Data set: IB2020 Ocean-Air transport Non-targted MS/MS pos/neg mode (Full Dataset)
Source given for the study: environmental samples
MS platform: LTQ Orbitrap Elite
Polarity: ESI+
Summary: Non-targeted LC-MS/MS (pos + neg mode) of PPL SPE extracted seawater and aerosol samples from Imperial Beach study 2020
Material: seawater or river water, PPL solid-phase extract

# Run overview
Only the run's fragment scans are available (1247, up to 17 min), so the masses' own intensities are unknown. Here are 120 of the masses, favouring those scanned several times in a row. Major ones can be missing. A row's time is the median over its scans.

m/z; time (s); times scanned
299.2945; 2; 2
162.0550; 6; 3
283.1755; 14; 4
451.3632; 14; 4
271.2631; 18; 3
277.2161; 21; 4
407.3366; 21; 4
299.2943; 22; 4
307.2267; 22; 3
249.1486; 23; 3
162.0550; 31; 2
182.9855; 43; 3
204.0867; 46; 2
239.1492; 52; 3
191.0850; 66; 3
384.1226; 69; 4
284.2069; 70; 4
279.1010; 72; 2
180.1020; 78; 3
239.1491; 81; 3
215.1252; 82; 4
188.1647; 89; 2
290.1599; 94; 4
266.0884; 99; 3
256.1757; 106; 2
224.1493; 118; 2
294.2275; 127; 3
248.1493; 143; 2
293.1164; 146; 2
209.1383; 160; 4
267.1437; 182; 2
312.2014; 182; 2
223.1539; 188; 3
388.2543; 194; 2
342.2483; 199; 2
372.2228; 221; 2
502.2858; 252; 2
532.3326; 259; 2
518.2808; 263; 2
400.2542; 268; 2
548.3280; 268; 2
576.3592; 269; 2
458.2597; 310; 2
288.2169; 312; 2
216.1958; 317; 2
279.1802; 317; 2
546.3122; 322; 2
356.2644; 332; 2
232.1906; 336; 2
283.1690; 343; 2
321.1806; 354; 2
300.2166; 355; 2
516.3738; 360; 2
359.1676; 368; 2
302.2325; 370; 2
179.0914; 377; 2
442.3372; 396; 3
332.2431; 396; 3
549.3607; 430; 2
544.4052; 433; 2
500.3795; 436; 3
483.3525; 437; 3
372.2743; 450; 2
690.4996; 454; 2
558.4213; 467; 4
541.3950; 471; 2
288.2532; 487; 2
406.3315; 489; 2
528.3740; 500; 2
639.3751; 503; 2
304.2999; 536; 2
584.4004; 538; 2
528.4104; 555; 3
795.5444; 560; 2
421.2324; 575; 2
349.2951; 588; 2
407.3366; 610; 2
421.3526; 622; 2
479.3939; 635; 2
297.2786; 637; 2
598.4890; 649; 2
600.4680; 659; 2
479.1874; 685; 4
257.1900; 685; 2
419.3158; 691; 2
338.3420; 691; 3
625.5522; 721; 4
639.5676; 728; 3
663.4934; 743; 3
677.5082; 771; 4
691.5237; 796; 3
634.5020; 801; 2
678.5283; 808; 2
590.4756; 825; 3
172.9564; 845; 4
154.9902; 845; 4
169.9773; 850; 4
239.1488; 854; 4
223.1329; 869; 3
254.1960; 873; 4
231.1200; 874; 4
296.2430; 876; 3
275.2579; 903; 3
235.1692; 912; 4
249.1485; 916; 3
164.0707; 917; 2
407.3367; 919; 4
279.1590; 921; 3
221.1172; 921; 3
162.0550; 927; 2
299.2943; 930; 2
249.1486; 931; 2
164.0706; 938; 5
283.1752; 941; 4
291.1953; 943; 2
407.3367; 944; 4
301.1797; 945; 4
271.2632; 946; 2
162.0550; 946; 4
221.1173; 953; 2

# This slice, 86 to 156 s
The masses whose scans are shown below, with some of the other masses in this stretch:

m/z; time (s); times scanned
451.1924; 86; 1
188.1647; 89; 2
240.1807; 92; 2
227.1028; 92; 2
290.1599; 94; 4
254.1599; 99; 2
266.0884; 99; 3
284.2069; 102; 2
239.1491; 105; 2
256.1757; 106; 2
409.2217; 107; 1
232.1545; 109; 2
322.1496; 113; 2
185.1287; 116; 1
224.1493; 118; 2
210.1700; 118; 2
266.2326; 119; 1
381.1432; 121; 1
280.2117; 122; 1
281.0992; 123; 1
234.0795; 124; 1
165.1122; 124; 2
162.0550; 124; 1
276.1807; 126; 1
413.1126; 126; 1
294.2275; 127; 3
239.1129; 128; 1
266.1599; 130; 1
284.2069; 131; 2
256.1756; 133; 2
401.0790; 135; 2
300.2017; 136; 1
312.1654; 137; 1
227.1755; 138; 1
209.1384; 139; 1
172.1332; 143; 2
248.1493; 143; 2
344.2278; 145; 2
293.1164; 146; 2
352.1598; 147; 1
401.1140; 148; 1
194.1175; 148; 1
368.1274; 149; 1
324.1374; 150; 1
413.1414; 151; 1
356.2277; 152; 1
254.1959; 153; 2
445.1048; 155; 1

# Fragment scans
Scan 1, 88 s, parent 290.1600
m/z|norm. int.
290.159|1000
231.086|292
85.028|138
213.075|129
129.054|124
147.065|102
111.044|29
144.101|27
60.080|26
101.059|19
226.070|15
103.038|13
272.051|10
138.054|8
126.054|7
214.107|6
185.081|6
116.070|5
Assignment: Level 3: CAR 6:1;O2 | C13H23NO6 | [M+H]+.
Peak assignments:
290.159 = C13H24NO6+ precursor
231.086 = C10H15O6+ (C3H9N lost)
213.075 = C10H13O5+
147.065 = C6H11O4+ (C7H13NO2 lost)
144.101 = C7H14NO2+ (C6H10O4 lost)
129.054 = C6H9O3+ (C7H15NO3 lost)
111.044 = C6H7O2+ (C7H17NO4 lost)
103.038 = C4H7O3+ (C9H17NO3 lost)
101.059 = C5H9O2+ (C8H15NO4 lost)
85.028 = C4H5O2+
60.080 = C3H10N+

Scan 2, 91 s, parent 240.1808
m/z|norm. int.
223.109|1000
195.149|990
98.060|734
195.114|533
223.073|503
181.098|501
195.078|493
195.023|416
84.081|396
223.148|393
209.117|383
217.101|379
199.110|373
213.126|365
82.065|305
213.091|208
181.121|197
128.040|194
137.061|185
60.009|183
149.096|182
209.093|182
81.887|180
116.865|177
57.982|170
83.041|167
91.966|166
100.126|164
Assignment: The ion is C10H26NO5+. A better scan would help confirm this. Much of the strong signal is not assigned to this ion.

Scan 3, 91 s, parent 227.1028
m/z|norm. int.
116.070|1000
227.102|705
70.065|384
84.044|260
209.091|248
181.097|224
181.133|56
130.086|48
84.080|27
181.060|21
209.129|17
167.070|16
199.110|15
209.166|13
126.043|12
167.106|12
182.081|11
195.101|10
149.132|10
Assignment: Level 2: PyroGlu-Pro | C10H14N2O4 | [M+H]+ | O=C1CCC(C(=O)N2CCCC2C(=O)O)N1.
Peak assignments:
227.102 = C10H15N2O4+ precursor
209.091 = C10H13N2O3+ (H2O lost)
181.097 = C9H13N2O2+ (CH2O2 lost)
116.070 = C5H10NO2+ (C5H5NO2 lost)
84.080 = C5H10N+ (C5H5NO4 lost)
84.044 = C4H6NO+ from *C1CCC(=O)N1
70.065 = C4H8N+ pyrrolinium (proline/pyrrolidine immonium)

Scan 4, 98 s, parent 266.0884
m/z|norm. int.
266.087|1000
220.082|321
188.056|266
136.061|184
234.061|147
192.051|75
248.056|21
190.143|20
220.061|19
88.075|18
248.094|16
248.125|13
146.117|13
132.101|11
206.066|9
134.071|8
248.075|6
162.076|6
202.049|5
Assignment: Ion C10H12N5O4+, likely [M+H]+ of C10H11N5O4; structure open. Estimated probability 0.95. Class: Carboxylic acids and derivatives.
Peak assignments:
266.087 = C10H12N5O4+ precursor
234.061 = C9H8N5O3+ (CH4O lost)
220.082 = C9H10N5O2+ (CH2O2 lost)
192.051 = C7H6N5O2+ (C3H6O2 lost)
188.056 = C8H6N5O+ (C2H6O3 lost)
136.061 = C5H6N5+ (C5H6O4 lost)
Chance of each structure for C10H11N5O4 [M+H]+:
COC(=O)CC(Nc1ncnc2nc[nH]c12)C(=O)O (in silico): 0.10
2-(7H-purin-6-ylamino)pentanedioic acid, O=C(O)CCC(Nc1ncnc2nc[nH]c12)C(=O)O: 0.04
something else: 0.86

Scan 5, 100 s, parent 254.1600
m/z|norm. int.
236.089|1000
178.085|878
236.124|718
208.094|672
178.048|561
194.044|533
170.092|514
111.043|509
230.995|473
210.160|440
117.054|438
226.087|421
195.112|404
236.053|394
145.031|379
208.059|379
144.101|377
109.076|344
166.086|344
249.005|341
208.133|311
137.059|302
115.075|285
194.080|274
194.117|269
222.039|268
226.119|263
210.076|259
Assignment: The ion is C10H24NO6+. A better scan would help confirm this.

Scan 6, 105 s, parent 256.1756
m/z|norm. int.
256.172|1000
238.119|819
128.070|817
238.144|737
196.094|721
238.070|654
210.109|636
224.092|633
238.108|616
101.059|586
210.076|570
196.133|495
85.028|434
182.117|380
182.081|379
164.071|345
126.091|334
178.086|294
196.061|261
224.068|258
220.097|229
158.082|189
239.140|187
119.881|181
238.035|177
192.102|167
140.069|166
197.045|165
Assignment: Ion formula probably C10H26NO6+. Another ion of the same compound would help confirm this.

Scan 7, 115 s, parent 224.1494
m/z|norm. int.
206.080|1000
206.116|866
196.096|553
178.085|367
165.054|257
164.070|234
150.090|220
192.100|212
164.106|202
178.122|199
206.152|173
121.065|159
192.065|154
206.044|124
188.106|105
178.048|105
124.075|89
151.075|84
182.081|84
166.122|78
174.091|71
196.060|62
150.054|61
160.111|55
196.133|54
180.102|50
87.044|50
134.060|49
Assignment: Small ions: 150.090 C9H12NO+. Formula: undetermined. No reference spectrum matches.

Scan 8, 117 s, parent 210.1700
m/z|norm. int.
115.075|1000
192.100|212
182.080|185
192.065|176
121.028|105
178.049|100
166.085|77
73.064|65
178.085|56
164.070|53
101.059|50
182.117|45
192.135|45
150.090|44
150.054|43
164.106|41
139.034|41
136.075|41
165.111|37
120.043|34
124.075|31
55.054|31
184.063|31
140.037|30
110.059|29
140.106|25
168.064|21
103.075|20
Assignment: Ion formula probably C9H24NO4+. Another ion of the same compound would help confirm this. Estimated probability 0.61.
Peak assignments:
115.075 = C6H11O2+
101.059 = C5H9O2+
73.064 = C4H9O+

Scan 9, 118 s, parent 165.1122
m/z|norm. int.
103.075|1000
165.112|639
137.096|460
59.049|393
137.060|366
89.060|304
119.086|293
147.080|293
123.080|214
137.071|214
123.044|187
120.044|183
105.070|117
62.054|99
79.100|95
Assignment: [M+H]+ of C7H16O4; best candidate, uncertain: Triethylene glycol monomethyl ether, COCCOCCOCCO.

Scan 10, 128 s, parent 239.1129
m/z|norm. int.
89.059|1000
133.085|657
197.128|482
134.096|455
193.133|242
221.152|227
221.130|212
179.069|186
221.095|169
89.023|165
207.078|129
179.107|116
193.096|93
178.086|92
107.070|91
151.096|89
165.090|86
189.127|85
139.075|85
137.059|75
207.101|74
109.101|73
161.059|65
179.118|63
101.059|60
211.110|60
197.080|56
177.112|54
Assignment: Small ions: 165.090 C10H13O2+, 151.096 C6H15O4+, 133.085 C6H13O3+, 107.070 C4H11O3+, 101.059 C5H9O2+, 89.059 C4H9O2+, 89.023 C3H5O3+. Formula: undetermined. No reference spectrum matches.

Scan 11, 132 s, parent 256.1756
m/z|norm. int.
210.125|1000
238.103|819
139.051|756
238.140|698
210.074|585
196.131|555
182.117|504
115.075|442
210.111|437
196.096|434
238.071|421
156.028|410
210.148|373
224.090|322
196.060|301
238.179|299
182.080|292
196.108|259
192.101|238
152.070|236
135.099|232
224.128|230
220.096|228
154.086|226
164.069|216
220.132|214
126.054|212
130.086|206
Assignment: Ion formula probably C10H26NO6+. Another ion of the same compound would help confirm this.

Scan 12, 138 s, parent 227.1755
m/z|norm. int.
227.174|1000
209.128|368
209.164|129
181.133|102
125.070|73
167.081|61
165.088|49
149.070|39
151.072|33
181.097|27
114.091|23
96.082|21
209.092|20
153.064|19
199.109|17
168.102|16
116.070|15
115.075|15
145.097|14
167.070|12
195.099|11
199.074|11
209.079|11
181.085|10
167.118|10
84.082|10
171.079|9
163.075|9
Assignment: Ion formula probably C12H23N2O2+.

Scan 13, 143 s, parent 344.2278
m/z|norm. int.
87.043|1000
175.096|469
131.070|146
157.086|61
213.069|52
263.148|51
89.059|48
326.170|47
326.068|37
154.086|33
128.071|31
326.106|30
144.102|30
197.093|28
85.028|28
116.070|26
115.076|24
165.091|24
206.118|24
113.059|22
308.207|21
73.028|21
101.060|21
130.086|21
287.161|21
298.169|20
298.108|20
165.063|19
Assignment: Likely heptaethylene glycol, OCCOCCOCCOCCOCCOCCOCCO (C14H30O8, [M+NH4]+). Estimated probability 0.78. Class: Organooxygen compounds.
Peak assignments:
263.148 = C12H23O6+
175.096 = C8H15O4+
157.086 = C8H13O3+
131.070 = C6H11O3+
89.059 = C4H9O2+ from *CCOCCO
87.043 = C4H7O2+
Chance of each structure for C14H30O8 [M+NH4]+:
heptaethylene glycol, OCCOCCOCCOCCOCCOCCOCCO: 0.78
something else: 0.22

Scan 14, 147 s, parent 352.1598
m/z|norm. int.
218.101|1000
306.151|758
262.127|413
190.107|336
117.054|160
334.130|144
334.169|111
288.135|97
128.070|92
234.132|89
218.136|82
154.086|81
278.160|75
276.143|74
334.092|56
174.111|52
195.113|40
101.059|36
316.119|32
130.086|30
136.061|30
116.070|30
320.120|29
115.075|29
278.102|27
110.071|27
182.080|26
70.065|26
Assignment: Ion C14H26NO9+, likely [M+H]+ of C14H25NO9; structure open. Estimated probability 0.76. Class: Carboxylic acids and derivatives. A better scan would help confirm this.
Peak assignments:
276.143 = C12H22NO6+ (C2H4O3 lost)
262.127 = C11H20NO6+ (C3H6O3 lost)
234.132 = C10H20NO5+ (C4H6O4 lost)
218.101 = C9H16NO5+ (C5H10O4 lost)
190.107 = C8H16NO4+ (C6H10O5 lost)
174.111 = C8H16NO3+ (C6H10O6 lost)
154.086 = C8H12NO2+ (C6H14O7 lost)
128.070 = C6H10NO2+
117.054 = C5H9O3+

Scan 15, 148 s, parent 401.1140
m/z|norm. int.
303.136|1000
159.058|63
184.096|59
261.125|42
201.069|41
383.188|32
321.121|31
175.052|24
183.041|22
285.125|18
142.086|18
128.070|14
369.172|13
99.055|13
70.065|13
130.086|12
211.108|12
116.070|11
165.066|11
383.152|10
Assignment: [M+H]+ of C13H25N2O8PS; best candidate, uncertain: S-acetylphosphopantotheine, CC(=O)SCCNC(=O)CCNC(=O)C(O)C(C)(C)COP(=O)(O)O. Estimated probability 0.66.
Peak assignments:
303.136 = C13H23N2O4S+ (H3PO4 lost)
261.125 = C11H21N2O3S+ (C2H5O5P lost)
184.096 = C9H14NO3+
159.058 = C6H11N2OS+
Chance of each structure for C13H25N2O8PS [M+H]+:
S-acetylphosphopantotheine, CC(=O)SCCNC(=O)CCNC(=O)C(O)C(C)(C)COP(=O)(O)O: 0.66
something else: 0.34

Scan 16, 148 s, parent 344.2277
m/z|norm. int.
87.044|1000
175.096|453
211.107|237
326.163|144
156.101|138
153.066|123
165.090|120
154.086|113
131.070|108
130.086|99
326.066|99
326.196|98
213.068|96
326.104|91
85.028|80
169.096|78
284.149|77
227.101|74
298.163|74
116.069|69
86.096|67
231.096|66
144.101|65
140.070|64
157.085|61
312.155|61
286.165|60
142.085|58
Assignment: [M+NH4]+ of C14H30O8; best candidate, uncertain: heptaethylene glycol, OCCOCCOCCOCCOCCOCCOCCO. A better scan would help confirm this. Estimated probability 0.54.
Peak assignments:
175.096 = C8H15O4+
165.090 = C10H13O2+
157.085 = C8H13O3+
156.101 = C8H14NO2+
154.086 = C8H12NO2+
131.070 = C6H11O3+
87.044 = C4H7O2+
85.028 = C4H5O2+
Chance of each structure for C14H30O8 [M+NH4]+:
heptaethylene glycol, OCCOCCOCCOCCOCCOCCOCCO: 0.54
CCOC(O)COCCOCCOCCOCCOCCO: 0.03
something else: 0.43

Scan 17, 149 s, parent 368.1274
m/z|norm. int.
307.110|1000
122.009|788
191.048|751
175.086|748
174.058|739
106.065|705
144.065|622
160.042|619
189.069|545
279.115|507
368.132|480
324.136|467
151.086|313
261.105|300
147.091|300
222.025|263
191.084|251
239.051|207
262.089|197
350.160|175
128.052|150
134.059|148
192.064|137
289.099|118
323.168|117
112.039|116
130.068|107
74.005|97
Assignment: Tentatively CC1(C)SC(C(NC(=O)C(N)c2ccccc2)C(=O)O)NC1C(=O)O or a related isomer (C16H21N3O5S, [M+H]+). Estimated probability 0.51. Class: Carboxylic acids and derivatives. A better scan would help confirm this.
Peak assignments:
324.136 = C15H22N3O3S+ (CO2 lost)
307.110 = C15H19N2O3S+ (CH3NO2 lost)
289.099 = C15H17N2O2S+ (CH5NO3 lost)
279.115 = C14H19N2O2S+ (C2H3NO3 lost)
262.089 = C14H16NO2S+ (C2H6N2O3 lost)
261.105 = C14H17N2OS+ (C2H5NO4 lost)
239.051 = C15H11OS+
192.064 = C10H10NO3+ (C6H12N2O2S lost)
175.086 = C10H11N2O+ (C6H11NO4S lost)
174.058 = C7H12NO2S+ (C9H10N2O3 lost)
160.042 = C6H10NO2S+
151.086 = C8H11N2O+
147.091 = C9H11N2+
144.065 = C6H10NO3+
134.059 = C8H8NO+
130.068 = C6H12NS+
128.052 = C6H10NS+
122.009 = C2H4NO5+
112.039 = C5H6NO2+
106.065 = C7H8N+
74.005 = C2H4NS+
Chance of each structure for C16H21N3O5S [M+H]+:
CC1(C)SC(C(NC(=O)C(N)c2ccccc2)C(=O)O)NC1C(=O)O: 0.31
something else: 0.69

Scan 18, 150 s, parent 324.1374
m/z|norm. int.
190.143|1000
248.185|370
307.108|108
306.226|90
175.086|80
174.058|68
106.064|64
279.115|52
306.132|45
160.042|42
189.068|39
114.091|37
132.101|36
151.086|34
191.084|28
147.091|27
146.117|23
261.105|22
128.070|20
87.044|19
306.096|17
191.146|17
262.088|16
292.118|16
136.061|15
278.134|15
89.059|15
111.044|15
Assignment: The ion is C15H22N3O3S+. A better scan would help confirm this.

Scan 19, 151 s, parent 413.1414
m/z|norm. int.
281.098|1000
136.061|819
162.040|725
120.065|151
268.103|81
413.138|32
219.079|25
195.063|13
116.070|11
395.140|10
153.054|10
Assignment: Likely N6-Threonylcarbamoyladenosine, CC(O)C(NC(=O)Nc1ncnc2c1ncn2C1OC(CO)C(O)C1O)C(=O)O (C15H20N6O8, [M+H]+). Estimated probability 0.76. Class: Purine nucleosides.
Peak assignments:
413.138 = C15H21N6O8+ precursor
281.098 = C10H13N6O4+ from *n1cnc2c(NC(=O)NC(C(=O)O)C(C)O)ncnc21
268.103 = C10H14N5O4+ from *Nc1ncnc2c1ncn2C1OC(CO)C(O)C1O
162.040 = C6H4N5O+
136.061 = C5H6N5+ protonated adenine
120.065 = C4H10NO3+ from *NC(C(=O)O)C(C)O
Chance of each structure for C15H20N6O8 [M+H]+:
N6-Threonylcarbamoyladenosine, CC(O)C(NC(=O)Nc1ncnc2c1ncn2C1OC(CO)C(O)C1O)C(=O)O: 0.76
something else: 0.24

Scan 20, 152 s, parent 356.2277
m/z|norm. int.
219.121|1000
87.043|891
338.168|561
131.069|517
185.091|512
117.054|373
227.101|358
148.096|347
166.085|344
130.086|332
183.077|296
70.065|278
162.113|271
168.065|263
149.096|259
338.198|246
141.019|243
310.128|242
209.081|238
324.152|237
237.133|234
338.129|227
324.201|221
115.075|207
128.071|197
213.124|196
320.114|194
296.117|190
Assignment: Ion formula probably C15H34NO8+. A better scan would help confirm this.

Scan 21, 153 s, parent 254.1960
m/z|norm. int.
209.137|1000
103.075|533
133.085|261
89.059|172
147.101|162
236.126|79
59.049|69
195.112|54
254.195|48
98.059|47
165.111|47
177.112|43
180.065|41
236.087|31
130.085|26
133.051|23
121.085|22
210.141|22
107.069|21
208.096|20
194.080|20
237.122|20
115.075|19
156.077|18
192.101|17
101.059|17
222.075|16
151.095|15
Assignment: Ion C11H28NO5+, likely [M+NH4]+ of C11H24O5; structure open. Estimated probability 0.76. Class: Organooxygen compounds.
Peak assignments:
254.195 = C11H28NO5+ precursor
209.137 = C9H21O5+ (C2H7N lost)
177.112 = C8H17O4+
165.111 = C7H17O4+ (C4H11NO lost)
133.085 = C6H13O3+
103.075 = C5H11O2+
89.059 = C4H9O2+
59.049 = C3H7O+
Chance of each structure for C11H24O5 [M+NH4]+:
1-[2-[2-(2-ethoxyethoxy)ethoxy]ethoxy]-2-methoxyethane, CCOCCOCCOCCOCCOC: 0.21
something else: 0.79

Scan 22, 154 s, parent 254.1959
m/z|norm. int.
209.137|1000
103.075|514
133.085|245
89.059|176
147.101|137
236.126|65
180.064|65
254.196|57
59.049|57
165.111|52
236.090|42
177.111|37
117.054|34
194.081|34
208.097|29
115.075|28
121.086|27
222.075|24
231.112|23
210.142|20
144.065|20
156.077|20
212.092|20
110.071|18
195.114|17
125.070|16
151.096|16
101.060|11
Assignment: Ion C11H28NO5+, likely [M+NH4]+ of C11H24O5; structure open. Estimated probability 0.76. Class: Organooxygen compounds.
Peak assignments:
254.196 = C11H28NO5+ precursor
209.137 = C9H21O5+ (C2H7N lost)
165.111 = C7H17O4+ (C4H11NO lost)
133.085 = C6H13O3+
103.075 = C5H11O2+
89.059 = C4H9O2+
59.049 = C3H7O+
Chance of each structure for C11H24O5 [M+NH4]+:
1-[2-[2-(2-ethoxyethoxy)ethoxy]ethoxy]-2-methoxyethane, CCOCCOCCOCCOCCOC: 0.21
something else: 0.79

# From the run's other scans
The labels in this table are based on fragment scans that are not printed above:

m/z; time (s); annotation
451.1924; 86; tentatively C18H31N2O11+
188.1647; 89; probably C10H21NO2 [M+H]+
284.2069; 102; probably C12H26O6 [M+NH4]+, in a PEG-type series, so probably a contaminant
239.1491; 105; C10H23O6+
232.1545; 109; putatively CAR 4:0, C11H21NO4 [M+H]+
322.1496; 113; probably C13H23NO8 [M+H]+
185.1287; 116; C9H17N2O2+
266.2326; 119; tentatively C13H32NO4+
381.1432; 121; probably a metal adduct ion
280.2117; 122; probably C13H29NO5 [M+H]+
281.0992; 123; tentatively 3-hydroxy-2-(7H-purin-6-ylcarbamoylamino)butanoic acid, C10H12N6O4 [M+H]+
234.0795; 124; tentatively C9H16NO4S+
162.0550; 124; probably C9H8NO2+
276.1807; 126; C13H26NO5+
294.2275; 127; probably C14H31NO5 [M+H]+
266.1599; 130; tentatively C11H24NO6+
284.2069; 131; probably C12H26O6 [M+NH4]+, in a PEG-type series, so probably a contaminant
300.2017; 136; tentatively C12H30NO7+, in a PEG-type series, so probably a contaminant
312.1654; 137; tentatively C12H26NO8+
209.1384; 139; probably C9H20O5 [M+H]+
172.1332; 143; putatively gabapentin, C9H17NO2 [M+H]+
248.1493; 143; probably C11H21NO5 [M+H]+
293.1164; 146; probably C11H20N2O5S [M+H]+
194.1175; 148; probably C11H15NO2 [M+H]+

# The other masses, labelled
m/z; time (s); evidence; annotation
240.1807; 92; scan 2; probably C10H26NO5+ (the spectrum may be mixed), in a PEG-type series, so probably a contaminant
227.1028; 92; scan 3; putatively PyroGlu-Pro, C10H14N2O4 [M+H]+
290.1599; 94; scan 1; CAR 6:1;O2, C13H23NO6 [M+H]+
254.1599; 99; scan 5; probably C10H24NO6+
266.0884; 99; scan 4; probably C10H11N5O4 [M+H]+
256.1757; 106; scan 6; tentatively C10H26NO6+, in a PEG-type series, so probably a contaminant
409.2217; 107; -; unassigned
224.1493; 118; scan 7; unassigned
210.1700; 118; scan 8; tentatively C9H24NO4+
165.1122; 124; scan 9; tentatively Triethylene glycol monomethyl ether, C7H16O4 [M+H]+, usually a lab contaminant
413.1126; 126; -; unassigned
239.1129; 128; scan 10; unassigned
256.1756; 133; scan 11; tentatively C10H26NO6+, in a PEG-type series, so probably a contaminant
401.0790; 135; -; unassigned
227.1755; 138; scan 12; tentatively C12H23N2O2+
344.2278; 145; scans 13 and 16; likely heptaethylene glycol, C14H30O8 [M+NH4]+, usually a lab contaminant
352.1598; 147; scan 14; probably C14H25NO9 [M+H]+
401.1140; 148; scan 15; tentatively S-acetylphosphopantotheine, C13H25N2O8PS [M+H]+
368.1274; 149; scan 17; tentatively CC1(C)SC(C(NC(=O)C(N)c2ccccc2)C(=O)O)NC1C(=O)O or an isomer, C16H21N3O5S [M+H]+
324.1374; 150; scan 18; probably C15H22N3O3S+
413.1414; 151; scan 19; likely N6-Threonylcarbamoyladenosine, C15H20N6O8 [M+H]+
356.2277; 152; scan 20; tentatively C15H34NO8+, in a PEG-type series, so probably a contaminant
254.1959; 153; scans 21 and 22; probably C11H24O5 [M+NH4]+
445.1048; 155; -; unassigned